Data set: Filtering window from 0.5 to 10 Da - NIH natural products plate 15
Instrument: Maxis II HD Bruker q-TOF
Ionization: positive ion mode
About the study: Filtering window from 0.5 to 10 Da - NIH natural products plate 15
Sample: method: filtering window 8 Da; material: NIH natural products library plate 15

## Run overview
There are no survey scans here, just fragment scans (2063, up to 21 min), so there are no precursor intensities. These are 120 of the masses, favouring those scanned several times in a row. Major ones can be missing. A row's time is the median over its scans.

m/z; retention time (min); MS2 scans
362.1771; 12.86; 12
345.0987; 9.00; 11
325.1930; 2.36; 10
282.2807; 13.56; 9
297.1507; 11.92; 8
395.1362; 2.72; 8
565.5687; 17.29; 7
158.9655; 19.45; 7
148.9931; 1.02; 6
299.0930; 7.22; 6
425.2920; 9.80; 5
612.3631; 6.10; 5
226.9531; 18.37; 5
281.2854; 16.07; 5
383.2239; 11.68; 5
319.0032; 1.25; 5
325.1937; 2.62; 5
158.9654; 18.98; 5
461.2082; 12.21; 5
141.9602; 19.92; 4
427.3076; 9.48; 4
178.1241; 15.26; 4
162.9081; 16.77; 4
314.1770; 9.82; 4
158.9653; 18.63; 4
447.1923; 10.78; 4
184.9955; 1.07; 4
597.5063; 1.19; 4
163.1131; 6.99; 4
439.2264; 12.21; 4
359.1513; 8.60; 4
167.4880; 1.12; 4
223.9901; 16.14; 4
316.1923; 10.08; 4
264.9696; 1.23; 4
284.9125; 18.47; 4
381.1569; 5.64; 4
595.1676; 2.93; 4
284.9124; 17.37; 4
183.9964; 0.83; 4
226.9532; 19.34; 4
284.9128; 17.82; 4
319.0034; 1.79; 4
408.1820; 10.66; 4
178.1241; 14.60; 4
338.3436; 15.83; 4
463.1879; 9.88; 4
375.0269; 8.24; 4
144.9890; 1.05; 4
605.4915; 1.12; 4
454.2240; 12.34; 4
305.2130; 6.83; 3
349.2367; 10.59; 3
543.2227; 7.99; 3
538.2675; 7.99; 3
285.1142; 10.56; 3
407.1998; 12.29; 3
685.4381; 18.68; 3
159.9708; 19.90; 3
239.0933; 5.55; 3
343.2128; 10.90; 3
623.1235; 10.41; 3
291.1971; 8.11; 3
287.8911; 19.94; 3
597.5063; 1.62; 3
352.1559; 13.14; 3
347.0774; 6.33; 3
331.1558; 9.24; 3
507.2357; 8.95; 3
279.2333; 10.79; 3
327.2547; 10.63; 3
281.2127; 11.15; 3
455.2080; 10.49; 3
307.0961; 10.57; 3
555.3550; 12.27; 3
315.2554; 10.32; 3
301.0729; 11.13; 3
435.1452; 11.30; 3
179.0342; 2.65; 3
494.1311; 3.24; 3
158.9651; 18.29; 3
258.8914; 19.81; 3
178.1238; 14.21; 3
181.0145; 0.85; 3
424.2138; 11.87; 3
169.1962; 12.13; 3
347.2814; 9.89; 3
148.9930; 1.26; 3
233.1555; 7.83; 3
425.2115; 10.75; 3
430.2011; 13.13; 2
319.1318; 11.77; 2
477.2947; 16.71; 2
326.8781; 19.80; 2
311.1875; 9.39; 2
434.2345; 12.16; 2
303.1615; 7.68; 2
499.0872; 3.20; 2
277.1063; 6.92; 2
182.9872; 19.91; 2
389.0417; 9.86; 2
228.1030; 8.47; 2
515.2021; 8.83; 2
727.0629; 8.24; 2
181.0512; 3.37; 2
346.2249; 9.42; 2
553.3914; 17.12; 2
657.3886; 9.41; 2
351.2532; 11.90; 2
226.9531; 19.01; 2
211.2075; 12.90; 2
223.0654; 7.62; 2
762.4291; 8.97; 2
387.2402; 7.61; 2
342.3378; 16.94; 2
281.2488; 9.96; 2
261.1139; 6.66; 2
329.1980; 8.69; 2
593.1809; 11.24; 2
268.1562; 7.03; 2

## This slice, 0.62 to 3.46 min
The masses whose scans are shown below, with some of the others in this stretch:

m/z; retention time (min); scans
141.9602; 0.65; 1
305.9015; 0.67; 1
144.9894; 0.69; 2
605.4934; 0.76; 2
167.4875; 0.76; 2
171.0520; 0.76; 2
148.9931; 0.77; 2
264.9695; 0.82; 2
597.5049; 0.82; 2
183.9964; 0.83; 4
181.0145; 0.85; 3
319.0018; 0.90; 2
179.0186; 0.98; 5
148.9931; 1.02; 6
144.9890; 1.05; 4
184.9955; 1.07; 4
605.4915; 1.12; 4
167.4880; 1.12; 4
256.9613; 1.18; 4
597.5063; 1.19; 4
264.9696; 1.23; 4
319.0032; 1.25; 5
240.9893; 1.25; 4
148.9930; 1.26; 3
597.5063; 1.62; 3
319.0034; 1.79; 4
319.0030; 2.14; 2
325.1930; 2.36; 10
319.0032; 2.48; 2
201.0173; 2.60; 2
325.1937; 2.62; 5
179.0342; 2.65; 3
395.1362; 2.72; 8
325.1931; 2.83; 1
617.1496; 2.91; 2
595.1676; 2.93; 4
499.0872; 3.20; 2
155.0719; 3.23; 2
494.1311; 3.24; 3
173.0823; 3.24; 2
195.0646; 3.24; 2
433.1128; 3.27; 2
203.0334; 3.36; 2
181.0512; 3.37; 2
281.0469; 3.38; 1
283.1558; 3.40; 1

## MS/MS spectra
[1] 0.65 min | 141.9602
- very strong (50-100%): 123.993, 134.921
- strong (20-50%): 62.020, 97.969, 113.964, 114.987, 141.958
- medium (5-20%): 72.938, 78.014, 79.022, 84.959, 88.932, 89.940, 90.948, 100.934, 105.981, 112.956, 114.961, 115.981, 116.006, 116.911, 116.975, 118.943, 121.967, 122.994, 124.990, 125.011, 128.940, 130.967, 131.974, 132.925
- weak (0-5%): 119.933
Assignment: Likely inorganic or metal-containing ion.

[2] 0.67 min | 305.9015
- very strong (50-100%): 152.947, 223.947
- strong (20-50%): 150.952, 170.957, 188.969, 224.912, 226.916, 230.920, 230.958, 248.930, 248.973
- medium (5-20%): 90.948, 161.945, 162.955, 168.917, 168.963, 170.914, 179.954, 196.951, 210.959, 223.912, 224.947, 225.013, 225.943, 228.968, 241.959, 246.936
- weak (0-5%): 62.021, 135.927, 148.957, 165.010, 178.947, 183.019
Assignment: Likely inorganic or metal-containing ion.

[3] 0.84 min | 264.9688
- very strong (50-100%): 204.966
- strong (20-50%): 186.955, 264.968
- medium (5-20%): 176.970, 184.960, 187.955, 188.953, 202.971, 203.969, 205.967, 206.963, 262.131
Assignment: Likely inorganic or metal-containing ion.

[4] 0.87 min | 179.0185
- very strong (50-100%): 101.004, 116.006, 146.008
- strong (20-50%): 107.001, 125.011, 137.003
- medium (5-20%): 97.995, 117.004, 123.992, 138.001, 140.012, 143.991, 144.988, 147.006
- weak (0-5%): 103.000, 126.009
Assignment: Composition C4H12NaO2S2+; not identified further. This ion alone may not settle the call. Much of the strong signal is not assigned to this ion.

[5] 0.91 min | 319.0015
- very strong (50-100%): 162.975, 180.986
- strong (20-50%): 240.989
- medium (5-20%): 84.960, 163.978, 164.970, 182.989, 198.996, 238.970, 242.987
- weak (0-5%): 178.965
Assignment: Likely inorganic or metal-containing ion.

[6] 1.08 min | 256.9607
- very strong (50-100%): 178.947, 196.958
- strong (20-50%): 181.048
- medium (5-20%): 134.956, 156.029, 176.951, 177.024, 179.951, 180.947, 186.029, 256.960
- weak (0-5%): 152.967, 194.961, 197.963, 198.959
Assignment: Likely inorganic or metal-containing ion.

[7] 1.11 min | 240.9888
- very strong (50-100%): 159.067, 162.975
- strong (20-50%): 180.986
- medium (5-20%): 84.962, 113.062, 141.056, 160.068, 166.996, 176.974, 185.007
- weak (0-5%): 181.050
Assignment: Likely inorganic or metal-containing ion. This scan alone may not settle the call.

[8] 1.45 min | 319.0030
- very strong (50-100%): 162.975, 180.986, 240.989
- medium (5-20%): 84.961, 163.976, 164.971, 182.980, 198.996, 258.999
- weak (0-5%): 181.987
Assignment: Likely inorganic or metal-containing ion.

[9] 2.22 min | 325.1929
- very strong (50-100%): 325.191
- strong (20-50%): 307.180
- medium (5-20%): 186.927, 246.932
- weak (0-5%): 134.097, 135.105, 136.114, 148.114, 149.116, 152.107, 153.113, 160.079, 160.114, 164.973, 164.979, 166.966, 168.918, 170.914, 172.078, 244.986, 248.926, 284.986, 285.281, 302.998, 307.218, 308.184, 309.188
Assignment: Composition C20H25N2O2+; not identified further.
Peak formulas, by exact mass:
134.097: C9H12N+ loss of C11H13NO2
135.105: C9H13N+•
152.107: C9H14NO+ loss of C11H11NO
307.180: C20H23N2O+ loss of H2O
325.191: precursor

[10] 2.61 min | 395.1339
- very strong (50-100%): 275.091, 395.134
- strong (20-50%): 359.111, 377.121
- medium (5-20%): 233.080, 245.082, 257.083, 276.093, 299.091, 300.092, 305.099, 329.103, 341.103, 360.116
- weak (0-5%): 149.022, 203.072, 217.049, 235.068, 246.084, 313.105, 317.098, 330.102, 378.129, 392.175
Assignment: Putatively aloesin (C19H22O9, [M+H]+): CC(=O)Cc1cc(=O)c2c(C)cc(O)c(C3OC(CO)C(O)C(O)C3O)c2o1.
Peak formulas, by exact mass:
233.080: C13H13O4+ loss of C6H10O5
245.082: C14H13O4+ loss of C5H10O5
257.083: C15H13O4+ loss of C4H10O5
275.091: C15H15O5+ loss of C4H8O4
299.091: C17H15O5+
329.103: C18H17O6+
341.103: C19H17O6+ loss of 3 H2O
359.111: C19H19O7+ loss of 2 H2O
395.134: precursor

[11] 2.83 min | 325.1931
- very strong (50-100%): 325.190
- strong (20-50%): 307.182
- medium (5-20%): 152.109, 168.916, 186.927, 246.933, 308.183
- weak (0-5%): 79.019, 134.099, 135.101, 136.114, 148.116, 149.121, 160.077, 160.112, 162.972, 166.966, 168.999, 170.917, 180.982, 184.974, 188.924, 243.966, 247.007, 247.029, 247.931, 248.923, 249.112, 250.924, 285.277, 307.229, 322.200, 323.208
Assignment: Best ion formula, uncertain: C20H25N2O2+. This scan alone may not settle the call.

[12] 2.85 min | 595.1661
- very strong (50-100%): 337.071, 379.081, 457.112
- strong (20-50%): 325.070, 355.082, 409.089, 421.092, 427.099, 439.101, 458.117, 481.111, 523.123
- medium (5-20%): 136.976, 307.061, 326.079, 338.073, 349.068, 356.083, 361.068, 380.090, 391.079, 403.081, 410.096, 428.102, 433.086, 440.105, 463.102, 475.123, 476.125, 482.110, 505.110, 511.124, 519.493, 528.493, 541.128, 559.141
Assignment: Composition C27H31O15+; not identified further.

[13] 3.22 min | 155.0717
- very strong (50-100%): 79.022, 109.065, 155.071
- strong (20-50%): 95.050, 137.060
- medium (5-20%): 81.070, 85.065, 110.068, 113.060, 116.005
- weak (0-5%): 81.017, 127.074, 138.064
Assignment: Ion C8H11O3+, likely [M+H]+ of C8H10O3; structure open.
Peak formulas, by exact mass:
81.070: C6H9+ loss of C2H2O3
85.065: C5H9O+ loss of C3H2O2
95.050: C6H7O+ loss of C2H4O2
109.065: C7H9O+ loss of CH2O2
113.060: C6H9O2+ loss of C2H2O
137.060: C8H9O2+ loss of H2O
155.071: precursor

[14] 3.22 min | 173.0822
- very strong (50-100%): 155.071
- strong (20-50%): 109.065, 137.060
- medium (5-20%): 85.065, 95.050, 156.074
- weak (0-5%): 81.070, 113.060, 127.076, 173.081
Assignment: Ion C8H13O4+, likely [M+H]+ of C8H12O4; structure open.
Peak formulas, by exact mass:
81.070: C6H9+ loss of C2H4O4
85.065: C5H9O+ loss of C3H4O3
95.050: C6H7O+ loss of C2H6O3
109.065: C7H9O+ loss of CH2O2 + H2O
113.060: C6H9O2+ loss of C2H4O2
127.076: C7H11O2+ loss of CH2O2
137.060: C8H9O2+ loss of 2 H2O
155.071: C8H11O3+ loss of H2O
173.081: precursor

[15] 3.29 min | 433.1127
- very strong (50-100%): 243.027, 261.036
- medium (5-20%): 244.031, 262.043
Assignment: No confident match or formula.

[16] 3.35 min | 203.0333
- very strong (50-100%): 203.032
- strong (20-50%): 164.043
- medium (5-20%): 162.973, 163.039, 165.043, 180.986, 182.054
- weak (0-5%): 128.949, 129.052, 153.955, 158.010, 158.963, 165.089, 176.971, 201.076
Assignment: Ion C9H8NaO4+, likely [M+Na]+ of C9H8O4; structure open.

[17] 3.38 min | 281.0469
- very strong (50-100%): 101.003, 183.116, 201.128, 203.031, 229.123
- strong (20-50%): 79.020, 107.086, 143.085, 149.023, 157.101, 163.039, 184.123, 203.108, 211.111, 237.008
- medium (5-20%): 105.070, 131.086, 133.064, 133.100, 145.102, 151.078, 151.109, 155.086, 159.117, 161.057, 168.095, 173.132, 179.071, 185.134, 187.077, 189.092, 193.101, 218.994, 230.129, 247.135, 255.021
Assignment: Reads as calcium adduct ion (CaC9H18O5Cl+).

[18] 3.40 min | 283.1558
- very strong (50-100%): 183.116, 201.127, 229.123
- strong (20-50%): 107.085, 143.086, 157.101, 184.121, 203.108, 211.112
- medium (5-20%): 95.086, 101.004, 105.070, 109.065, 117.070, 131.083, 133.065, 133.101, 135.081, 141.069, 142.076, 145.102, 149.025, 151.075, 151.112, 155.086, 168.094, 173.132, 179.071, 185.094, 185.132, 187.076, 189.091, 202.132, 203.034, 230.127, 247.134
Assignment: Level 3: related to the [M+H]+ ion of methyl 2-[4-ethenyl-2,6-dihydroxy-3-(3-hydroxyprop-1-en-2-yl)-4-methylcyclohexyl]prop-2-enoate, C=CC1(C)CC(O)C(C(=C)C(=O)OC)C(O)C1C(=C)CO, with -CH2 (-14.0157 Da). That gives C15H22O5 ([M+H]+). The scaffold is a hypothesis.
Peak formulas, by exact mass:
95.086: C7H11+ loss of C8H12O5
105.070: C8H9+ loss of C7H14O5
109.065: C7H9O+ loss of C8H14O4
117.070: C9H9+ loss of C6H14O5
133.065: C9H9O+ loss of C6H14O4
133.101: C10H13+ loss of C5H10O5
135.081: C9H11O+ loss of C6H12O4
143.086: C11H11+
145.102: C11H13+ loss of C4H10O5
151.075: C9H11O2+ loss of C6H12O3
151.112: C10H15O+ loss of C5H8O4
155.086: C12H11+
157.101: C12H13+
168.094: C13H12+•
173.132: C13H17+ loss of C2H6O5
179.071: C10H11O3+ loss of C5H12O2
183.116: C14H15+
187.076: C12H11O2+
189.091: C12H13O2+
201.127: C14H17O+
203.108: C13H15O2+
211.112: C15H15O+
229.123: C15H17O2+ loss of 3 H2O
247.134: C15H19O3+ loss of 2 H2O

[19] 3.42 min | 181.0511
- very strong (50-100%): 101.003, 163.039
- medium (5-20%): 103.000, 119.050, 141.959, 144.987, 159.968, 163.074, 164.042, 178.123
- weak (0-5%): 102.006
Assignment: Appears at about the same time as scan 16, and the two masses fit one molecule, C9H8O4, as [M+Na]+ there and [M+H]+ here. The ion is then C9H9O4+.

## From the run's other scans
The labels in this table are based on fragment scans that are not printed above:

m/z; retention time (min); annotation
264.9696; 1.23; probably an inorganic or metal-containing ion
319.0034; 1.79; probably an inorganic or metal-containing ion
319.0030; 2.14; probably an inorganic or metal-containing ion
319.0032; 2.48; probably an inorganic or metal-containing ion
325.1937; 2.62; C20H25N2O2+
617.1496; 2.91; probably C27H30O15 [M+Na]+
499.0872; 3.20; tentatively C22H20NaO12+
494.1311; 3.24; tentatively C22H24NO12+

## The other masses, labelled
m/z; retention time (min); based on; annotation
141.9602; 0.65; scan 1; probably an inorganic or metal-containing ion
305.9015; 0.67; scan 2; probably an inorganic or metal-containing ion
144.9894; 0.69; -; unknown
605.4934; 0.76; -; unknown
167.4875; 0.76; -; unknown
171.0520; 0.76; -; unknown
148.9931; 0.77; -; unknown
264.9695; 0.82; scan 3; probably an inorganic or metal-containing ion
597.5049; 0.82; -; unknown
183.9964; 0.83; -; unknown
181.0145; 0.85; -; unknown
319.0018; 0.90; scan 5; probably an inorganic or metal-containing ion
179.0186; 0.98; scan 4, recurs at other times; probably C4H12NaO2S2+ (the spectrum may be mixed) (perhaps background, or a peak's tail)
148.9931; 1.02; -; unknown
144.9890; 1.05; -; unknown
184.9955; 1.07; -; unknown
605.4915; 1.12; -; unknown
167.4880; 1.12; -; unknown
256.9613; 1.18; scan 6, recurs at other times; probably an inorganic or metal-containing ion (perhaps background, or a peak's tail)
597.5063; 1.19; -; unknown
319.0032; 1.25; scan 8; probably an inorganic or metal-containing ion
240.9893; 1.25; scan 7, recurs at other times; probably an inorganic or metal-containing ion (perhaps background, or a peak's tail)
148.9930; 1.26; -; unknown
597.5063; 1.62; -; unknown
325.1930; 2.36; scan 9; C20H25N2O2+
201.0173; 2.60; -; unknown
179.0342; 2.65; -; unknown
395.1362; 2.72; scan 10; putatively aloesin, C19H22O9 [M+H]+
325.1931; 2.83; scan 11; tentatively C20H25N2O2+
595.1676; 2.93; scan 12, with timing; probably [M+H]+ of the molecule that gives 617.1496 (C27H30O15)
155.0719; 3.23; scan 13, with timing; probably [M+H-H2O]+ of the molecule that gives 173.0823 (C8H12O4)
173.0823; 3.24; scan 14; probably C8H12O4 [M+H]+
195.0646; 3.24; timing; probably [M+Na]+ of the molecule that gives 173.0823 (C8H12O4)
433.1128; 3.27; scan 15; unknown
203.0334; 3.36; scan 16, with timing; probably [M+Na]+ of the molecule that gives 181.0512 (C9H8O4)
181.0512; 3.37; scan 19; probably C9H8O4 [M+H]+
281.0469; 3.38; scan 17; probably a calcium adduct ion
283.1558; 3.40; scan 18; probably C15H22O5 [M+H]+

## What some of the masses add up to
- At 2.91 min, 2 masses probably come from one molecule, C27H30O15: 617.1496 [M+Na]+ and 595.1676 [M+H]+.
- At 3.24 min, 3 masses probably come from one molecule, C8H12O4: 173.0823 [M+H]+, 195.0646 [M+Na]+ and 155.0719 [M+H-H2O]+.
- At 3.37 min, 2 masses probably come from one molecule, C9H8O4: 181.0512 [M+H]+ and 203.0334 [M+Na]+.